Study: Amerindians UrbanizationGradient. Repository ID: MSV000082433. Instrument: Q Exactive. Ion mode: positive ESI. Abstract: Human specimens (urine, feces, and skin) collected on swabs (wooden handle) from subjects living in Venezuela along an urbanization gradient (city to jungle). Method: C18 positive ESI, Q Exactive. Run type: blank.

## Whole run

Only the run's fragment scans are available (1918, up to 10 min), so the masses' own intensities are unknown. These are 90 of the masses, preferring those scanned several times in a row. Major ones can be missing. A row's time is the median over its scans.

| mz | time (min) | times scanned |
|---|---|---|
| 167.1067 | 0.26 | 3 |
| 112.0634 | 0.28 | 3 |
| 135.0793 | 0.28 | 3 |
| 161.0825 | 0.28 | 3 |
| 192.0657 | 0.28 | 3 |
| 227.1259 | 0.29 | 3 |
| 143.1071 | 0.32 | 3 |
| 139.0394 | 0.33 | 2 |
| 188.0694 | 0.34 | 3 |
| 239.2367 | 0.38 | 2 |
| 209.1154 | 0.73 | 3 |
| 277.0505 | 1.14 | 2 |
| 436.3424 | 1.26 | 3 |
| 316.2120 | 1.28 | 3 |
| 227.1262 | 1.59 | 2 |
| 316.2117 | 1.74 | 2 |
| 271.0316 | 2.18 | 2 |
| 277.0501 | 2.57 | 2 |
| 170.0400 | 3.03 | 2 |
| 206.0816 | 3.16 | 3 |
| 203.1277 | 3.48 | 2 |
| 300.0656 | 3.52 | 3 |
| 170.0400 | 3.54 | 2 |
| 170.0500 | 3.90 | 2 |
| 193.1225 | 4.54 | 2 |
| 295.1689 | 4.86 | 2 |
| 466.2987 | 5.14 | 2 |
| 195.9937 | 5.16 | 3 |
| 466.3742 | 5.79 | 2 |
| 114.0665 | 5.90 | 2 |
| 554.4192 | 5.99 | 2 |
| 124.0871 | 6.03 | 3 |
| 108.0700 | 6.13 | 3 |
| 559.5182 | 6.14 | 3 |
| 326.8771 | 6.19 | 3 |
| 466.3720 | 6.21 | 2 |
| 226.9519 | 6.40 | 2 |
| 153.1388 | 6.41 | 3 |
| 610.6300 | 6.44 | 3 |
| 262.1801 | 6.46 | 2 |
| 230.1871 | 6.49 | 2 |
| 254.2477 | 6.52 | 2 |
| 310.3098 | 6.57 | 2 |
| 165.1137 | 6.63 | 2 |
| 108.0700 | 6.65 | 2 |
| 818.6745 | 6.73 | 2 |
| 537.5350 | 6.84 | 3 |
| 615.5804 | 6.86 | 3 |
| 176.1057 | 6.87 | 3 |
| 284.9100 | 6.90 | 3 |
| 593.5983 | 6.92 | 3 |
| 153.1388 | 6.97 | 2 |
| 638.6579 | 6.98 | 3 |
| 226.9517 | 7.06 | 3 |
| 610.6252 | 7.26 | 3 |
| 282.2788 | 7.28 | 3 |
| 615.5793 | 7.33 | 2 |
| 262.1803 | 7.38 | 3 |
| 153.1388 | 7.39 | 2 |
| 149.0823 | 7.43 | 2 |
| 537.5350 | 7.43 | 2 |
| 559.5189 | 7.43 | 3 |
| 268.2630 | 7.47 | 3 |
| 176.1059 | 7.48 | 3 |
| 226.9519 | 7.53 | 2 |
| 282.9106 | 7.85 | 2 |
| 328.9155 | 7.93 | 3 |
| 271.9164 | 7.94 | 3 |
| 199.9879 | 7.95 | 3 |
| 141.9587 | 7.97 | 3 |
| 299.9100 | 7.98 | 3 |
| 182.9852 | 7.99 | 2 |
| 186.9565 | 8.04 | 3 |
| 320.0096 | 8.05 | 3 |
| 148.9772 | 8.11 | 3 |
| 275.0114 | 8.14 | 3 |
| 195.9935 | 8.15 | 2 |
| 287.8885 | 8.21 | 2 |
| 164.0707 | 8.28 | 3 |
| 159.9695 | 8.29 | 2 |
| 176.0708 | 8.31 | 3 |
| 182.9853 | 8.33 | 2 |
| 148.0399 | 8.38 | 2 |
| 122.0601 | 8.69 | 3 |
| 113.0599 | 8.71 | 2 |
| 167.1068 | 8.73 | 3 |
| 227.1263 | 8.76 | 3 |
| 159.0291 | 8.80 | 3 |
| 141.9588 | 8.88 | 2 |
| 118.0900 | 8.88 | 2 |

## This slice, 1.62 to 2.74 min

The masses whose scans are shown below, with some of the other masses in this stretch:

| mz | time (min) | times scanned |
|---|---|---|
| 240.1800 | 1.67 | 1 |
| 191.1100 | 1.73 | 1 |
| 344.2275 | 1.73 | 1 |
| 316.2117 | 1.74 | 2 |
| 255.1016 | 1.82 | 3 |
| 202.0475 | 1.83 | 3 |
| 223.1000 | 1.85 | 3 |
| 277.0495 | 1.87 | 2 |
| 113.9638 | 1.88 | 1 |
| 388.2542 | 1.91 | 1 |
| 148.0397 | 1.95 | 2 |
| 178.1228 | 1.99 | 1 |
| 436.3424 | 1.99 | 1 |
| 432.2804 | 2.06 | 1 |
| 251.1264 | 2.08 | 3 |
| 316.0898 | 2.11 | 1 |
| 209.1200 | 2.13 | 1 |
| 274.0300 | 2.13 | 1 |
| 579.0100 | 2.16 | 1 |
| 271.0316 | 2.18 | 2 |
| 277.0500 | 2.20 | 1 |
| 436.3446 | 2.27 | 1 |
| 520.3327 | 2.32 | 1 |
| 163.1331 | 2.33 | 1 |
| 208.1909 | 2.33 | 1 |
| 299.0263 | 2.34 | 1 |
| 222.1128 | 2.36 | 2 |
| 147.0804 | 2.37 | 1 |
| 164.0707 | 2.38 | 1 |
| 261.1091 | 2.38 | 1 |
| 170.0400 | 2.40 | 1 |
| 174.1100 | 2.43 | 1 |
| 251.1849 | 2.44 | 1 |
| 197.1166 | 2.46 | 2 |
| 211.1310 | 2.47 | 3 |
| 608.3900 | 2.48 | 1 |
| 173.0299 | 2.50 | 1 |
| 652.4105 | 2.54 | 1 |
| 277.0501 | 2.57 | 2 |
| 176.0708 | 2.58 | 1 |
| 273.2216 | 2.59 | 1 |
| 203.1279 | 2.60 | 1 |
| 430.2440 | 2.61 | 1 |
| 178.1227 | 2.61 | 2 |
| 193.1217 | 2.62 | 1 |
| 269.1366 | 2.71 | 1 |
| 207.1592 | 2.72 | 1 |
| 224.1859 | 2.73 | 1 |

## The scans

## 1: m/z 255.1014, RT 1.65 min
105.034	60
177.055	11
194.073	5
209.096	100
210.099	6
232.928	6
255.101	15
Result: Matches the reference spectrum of Ketoprofen. Formula C16H14O3, ion [M+H]+, structure CC(C(=O)O)c1cccc(C(=O)c2ccccc2)c1. No standard was run, so an isomer is possible. Class: Benzenoids > Benzene and substituted derivatives.
Peaks:
105.034 = C7H5O+ benzoyl
177.055 = C10H9O3+ (piece *C(=O)c1cccc(C(C)C(=O)O)c1)
209.096 = C15H13O+ (CH2O2 lost)
255.101 = precursor

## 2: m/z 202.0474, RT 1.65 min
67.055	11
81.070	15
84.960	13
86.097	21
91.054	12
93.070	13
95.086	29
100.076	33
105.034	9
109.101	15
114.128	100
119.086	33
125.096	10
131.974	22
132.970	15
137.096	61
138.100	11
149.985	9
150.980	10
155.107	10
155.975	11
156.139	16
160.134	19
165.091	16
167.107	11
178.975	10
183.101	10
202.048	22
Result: Ion formula probably C9H9NNaO3+. Another ion of the same compound would help confirm this. Some main peaks are unassigned, so the spectrum may be mixed.

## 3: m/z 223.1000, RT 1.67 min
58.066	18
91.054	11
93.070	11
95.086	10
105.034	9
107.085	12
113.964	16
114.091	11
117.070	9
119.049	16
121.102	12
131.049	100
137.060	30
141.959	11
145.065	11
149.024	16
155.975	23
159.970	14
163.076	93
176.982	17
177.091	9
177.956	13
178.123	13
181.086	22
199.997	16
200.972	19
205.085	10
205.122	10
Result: Low-mass fragments fit 121.102 C9H13+, 117.070 C9H9+, 107.085 C8H11+, 95.086 C7H11+, 93.070 C7H9+, 91.054 C7H7+, 58.066 C3H8N+.

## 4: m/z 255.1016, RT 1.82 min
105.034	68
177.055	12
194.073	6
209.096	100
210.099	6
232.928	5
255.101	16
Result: [M+H]+, C16H14O3, CC(C(=O)O)c1cccc(C(=O)c2ccccc2)c1, Ketoprofen [level 2] Stereochemistry is not determined. (Benzene and substituted derivatives).
Peaks:
105.034 = C7H5O+ benzoyl
177.055 = C10H9O3+ (piece *C(=O)c1cccc(C(C)C(=O)O)c1)
209.096 = C15H13O+ (CH2O2 lost)
255.101 = precursor

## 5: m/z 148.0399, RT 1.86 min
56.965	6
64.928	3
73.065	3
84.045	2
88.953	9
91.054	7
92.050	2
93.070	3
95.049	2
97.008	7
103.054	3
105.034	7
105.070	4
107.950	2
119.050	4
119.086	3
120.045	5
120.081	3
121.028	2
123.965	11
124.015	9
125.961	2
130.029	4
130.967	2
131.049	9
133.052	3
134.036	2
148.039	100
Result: Ion formula probably C8H6NO2+. This spectrum alone may not be enough to confirm it.

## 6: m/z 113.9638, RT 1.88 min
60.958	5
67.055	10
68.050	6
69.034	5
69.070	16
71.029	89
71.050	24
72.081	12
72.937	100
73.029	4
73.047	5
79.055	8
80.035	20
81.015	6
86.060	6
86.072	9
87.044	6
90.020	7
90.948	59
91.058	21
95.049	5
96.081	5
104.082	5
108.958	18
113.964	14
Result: Likely iron adduct ion: FeC2H4NO+.

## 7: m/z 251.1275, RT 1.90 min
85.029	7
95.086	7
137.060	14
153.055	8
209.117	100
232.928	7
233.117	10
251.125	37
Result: Ion formula probably C14H19O4+. Another ion of the same compound would help confirm this.
Peaks:
85.029 = C4H5O2+
95.086 = C7H11+
137.060 = C8H9O2+
153.055 = C8H9O3+ (C6H10O lost)
209.117 = C12H17O3+ (C2H2O lost)
233.117 = C14H17O3+ (H2O lost)
251.125 = precursor

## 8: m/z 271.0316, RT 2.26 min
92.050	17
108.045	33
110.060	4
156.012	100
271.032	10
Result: Putatively sulfamethizole (C9H10N4O2S2, [M+H]+): Cc1nnc(NS(=O)(=O)c2ccc(N)cc2)s1. (Benzene and substituted derivatives).
Peaks:
92.050 = C6H6N+ (piece *c1ccc(N)cc1)
108.045 = C6H6NO+
110.060 = C6H8NO+
156.012 = C6H6NO2S+ (piece *S(=O)(=O)c1ccc(N)cc1)
271.032 = precursor

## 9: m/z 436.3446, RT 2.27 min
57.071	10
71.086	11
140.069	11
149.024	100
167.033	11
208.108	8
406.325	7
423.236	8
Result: C26H46NO4+; most likely C26H42O4 as [M+NH4]+. No structure assigned. Likely class: Benzene and substituted derivatives.
Ranked candidates for C26H42O4 [M+NH4]+:
Dinonyl phthalate, CCCCCCCCCOC(=O)c1ccccc1C(=O)OCCCCCCCCC, p=0.11
Octyl decyl phthalate, CCCCCCCCCCOC(=O)c1ccccc1C(=O)OCCCCCCCC, p=0.05
1-O-heptyl 2-O-undecyl benzene-1,2-dicarboxylate, CCCCCCCCCCCOC(=O)c1ccccc1C(=O)OCCCCCCC, p=0.04
bis(2-ethylheptyl) benzene-1,2-dicarboxylate, CCCCCC(CC)COC(=O)c1ccccc1C(=O)OCC(CC)CCCCC, p=0.03
other, p=0.77
Peaks:
57.071 = C4H9+
71.086 = C5H11+
149.024 = C8H5O3+
167.033 = C8H7O4+

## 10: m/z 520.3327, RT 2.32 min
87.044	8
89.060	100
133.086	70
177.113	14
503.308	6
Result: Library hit: undecaethylene glycol; C22H46O12; [M+NH4]+; OCCOCCOCCOCCOCCOCCOCCOCCOCCOCCOCCO. Isomers are not excluded. (Organic oxygen compounds / Organooxygen compounds).
Peaks:
87.044 = C4H7O2+
89.060 = C4H9O2+ (piece *CCOCCO)
133.086 = C6H13O3+ (piece *CCOCCOCCO)
177.113 = C8H17O4+ (piece *CCOCCOCCOCCO)
503.308 = C22H47O12+ (NH3 lost)

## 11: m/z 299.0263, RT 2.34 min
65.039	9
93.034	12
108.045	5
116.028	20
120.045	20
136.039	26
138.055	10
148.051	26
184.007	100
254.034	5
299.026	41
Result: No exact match. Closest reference: sulfamethizole, Cc1nnc(NS(=O)(=O)c2ccc(N)cc2)s1 ([M+H]+ 271.0318), shifted by +27.9949 (+CO). Ion C10H11N4O3S2+, neutral C10H10N4O3S2. The link is tentative.
Peaks:
65.039 = C5H5+
93.034 = C6H5O+
108.045 = C6H6NO+
116.028 = C3H6N3S+
120.045 = C7H6NO+
136.039 = C7H6NO2+
138.055 = C7H8NO2+
148.051 = C7H6N3O+
184.007 = C7H6NO3S+
299.026 = precursor

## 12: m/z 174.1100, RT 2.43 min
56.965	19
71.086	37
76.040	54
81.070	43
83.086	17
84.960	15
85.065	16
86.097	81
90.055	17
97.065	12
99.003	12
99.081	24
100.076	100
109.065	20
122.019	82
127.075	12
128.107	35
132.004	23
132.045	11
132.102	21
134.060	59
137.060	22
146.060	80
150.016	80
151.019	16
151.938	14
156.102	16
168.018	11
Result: Low-mass fragments fit 132.102 C6H14NO2+, 100.076 C5H10NO+.

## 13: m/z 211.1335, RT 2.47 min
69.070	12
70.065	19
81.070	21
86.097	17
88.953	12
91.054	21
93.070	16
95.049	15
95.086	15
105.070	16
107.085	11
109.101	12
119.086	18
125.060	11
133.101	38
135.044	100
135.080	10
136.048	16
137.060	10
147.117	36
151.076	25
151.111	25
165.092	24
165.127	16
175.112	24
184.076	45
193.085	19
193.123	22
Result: Neutral losses: 2 H2O to 175.112, C2H6O to 165.092, C2H4O2 to 151.111, CH2O2 + H2O to 147.117. Low-mass fragments fit 165.092 C10H13O2+, 147.117 C11H15+, 133.101 C10H13+, 125.060 C7H9O2+, 119.086 C9H11+, 109.101 C8H13+, 107.085 C8H11+, 105.070 C8H9+, 95.086 C7H11+, 95.049 C6H7O+, 93.070 C7H9+, 91.054 C7H7+, 86.097 C5H12N+, 81.070 C6H9+, 69.070 C5H9+. Possible markers: 91.054 (benzyl or tropylium).

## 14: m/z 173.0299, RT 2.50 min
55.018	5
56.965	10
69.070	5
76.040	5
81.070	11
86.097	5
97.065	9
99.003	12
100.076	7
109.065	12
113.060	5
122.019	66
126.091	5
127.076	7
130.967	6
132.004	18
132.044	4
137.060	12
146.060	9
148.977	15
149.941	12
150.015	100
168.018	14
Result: Likely inorganic or metal-containing ion. This scan alone may not settle the call.

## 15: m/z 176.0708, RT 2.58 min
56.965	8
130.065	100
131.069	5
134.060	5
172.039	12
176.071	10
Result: C10H10NO2+; most likely C10H9NO2 as [M+H]+. No structure assigned.
Ranked candidates for C10H9NO2 [M+H]+:
Indole-3-acetic acid, O=C(O)Cc1c[nH]c2ccccc12, p=0.29
other, p=0.71
Peaks:
130.065 = C9H8N+ (CH2O2 lost)
134.060 = C8H8NO+ (C2H2O lost)
176.071 = precursor

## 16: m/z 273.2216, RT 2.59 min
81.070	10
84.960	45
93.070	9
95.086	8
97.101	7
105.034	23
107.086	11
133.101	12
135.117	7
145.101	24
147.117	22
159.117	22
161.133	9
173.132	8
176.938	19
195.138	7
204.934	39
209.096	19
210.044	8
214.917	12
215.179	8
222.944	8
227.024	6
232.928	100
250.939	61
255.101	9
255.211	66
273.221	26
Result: The ion is C19H29O+.

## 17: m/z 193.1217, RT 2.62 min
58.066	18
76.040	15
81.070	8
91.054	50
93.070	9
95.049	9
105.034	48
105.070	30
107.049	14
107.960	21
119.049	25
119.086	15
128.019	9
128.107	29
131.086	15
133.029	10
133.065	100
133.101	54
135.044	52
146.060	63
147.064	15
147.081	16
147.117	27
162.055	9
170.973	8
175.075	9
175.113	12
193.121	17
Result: The ion is C12H17O2+.
Ranked candidates:
Jasmonic acid, CCC=CCC1C(=O)CCC1CC(=O)O as [M+H-H2O]+, p=0.27
CC1(C)C2CC=C(C=CC(=O)O)C1C2 as [M+H]+, p=0.08
other, p=0.65
Peaks:
81.070 = C6H9+
91.054 = C7H7+
93.070 = C7H9+
95.049 = C6H7O+ (C6H10O lost)
105.034 = C7H5O+ (C5H12O lost)
105.070 = C8H9+ (C4H8O2 lost)
107.049 = C7H7O+ (C5H10O lost)
119.049 = C8H7O+ (C4H10O lost)
119.086 = C9H11+ (C3H6O2 lost)
131.086 = C10H11+ (C2H6O2 lost)
133.065 = C9H9O+ (C3H8O lost)
133.101 = C10H13+ (C2H4O2 lost)
135.044 = C8H7O2+ (C4H10 lost)
147.081 = C10H11O+ (C2H6O lost)
147.117 = C11H15+ (CH2O2 lost)
175.113 = C12H15O+ (H2O lost)
193.121 = precursor

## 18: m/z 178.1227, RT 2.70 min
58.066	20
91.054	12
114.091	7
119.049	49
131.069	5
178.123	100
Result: The ion is C11H16NO+.
Ranked candidates for C11H16NO [M]+:
(3-formylphenyl)methyl-trimethylazanium, C[N+](C)(C)Cc1cccc(C=O)c1, p=0.30
(2-formylphenyl)methyl-trimethylazanium, C[N+](C)(C)Cc1ccccc1C=O, p=0.27
trimethyl(phenacyl)azanium, C[N+](C)(C)CC(=O)c1ccccc1, p=0.16
(4-formylphenyl)methyl-trimethylazanium, C[N+](C)(C)Cc1ccc(C=O)cc1, p=0.04
other, p=0.23
Peaks:
58.066 = C3H8N+
91.054 = C7H7+ (C4H9NO lost)
114.091 = C6H12NO+ (C5H4 lost)
119.049 = C8H7O+ (C3H9N lost)
178.123 = precursor

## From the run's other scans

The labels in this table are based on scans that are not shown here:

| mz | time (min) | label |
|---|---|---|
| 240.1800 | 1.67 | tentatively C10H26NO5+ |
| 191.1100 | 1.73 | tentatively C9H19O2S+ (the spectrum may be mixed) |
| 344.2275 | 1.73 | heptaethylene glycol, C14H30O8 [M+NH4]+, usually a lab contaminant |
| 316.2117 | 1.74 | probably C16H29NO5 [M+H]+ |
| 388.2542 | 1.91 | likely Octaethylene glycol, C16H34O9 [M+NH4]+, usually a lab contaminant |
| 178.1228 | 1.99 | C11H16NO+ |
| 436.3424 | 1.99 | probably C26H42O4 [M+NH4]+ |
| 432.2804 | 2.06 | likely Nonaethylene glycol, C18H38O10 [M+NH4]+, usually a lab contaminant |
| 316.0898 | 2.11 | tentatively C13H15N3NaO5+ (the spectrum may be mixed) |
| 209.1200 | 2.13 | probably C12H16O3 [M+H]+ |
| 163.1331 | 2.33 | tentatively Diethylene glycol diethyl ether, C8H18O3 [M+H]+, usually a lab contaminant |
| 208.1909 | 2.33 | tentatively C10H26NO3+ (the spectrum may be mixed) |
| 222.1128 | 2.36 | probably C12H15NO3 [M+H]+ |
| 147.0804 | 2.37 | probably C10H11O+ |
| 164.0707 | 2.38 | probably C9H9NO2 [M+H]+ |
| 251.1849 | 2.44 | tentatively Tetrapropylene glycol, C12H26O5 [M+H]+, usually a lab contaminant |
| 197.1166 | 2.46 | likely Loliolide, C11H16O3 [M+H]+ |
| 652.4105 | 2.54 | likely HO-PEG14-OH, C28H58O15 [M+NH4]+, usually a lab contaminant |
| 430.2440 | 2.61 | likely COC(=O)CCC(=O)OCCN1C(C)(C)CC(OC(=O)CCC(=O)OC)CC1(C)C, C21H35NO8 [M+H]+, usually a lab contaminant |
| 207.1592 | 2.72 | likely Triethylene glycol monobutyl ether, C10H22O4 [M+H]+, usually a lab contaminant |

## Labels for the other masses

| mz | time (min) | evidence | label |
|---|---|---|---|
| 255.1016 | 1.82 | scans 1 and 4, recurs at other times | putatively Ketoprofen, C16H14O3 [M+H]+ (perhaps background, or a peak's tail) |
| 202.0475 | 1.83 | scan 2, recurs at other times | tentatively C9H9NNaO3+ (the spectrum may be mixed) (perhaps background, or a peak's tail) |
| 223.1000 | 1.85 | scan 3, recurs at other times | unlabelled (perhaps background, or a peak's tail) |
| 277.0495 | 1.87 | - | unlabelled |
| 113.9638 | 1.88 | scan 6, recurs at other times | probably an iron adduct ion (perhaps background, or a peak's tail) |
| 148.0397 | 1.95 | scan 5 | tentatively C8H6NO2+ |
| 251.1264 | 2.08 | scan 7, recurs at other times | tentatively C14H19O4+ (perhaps background, or a peak's tail) |
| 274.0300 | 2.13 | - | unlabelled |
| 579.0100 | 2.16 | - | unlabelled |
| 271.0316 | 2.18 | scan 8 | putatively sulfamethizole, C9H10N4O2S2 [M+H]+, often an added standard |
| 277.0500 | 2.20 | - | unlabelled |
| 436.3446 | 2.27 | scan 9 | probably C26H42O4 [M+NH4]+ |
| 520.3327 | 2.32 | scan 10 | putatively undecaethylene glycol, C22H46O12 [M+NH4]+, usually a lab contaminant |
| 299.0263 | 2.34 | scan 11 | probably C10H10N4O3S2 [M+H]+ |
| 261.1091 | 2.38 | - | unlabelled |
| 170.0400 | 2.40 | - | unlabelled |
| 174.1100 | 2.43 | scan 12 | unlabelled |
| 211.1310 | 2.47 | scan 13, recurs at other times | unlabelled (perhaps background, or a peak's tail) |
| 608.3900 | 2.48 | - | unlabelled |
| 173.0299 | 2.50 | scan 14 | probably an inorganic or metal-containing ion |
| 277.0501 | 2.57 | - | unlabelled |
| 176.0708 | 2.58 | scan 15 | probably C10H9NO2 [M+H]+ |
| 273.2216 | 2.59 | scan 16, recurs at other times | probably C19H29O+ (perhaps background, or a peak's tail) |
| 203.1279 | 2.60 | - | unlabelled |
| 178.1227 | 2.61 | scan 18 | C11H16NO+ |
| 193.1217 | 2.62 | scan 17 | C12H17O2+ |
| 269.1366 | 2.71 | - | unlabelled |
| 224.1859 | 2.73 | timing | probably [M+NH4]+ of the molecule that gives 207.1592 (likely Triethylene glycol monobutyl ether), usually a lab contaminant |

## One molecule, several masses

- At 2.72 min, 2 masses probably come from one molecule, likely Triethylene glycol monobutyl ether (C10H22O4), usually a lab contaminant: 207.1592 [M+H]+ and 224.1859 [M+NH4]+.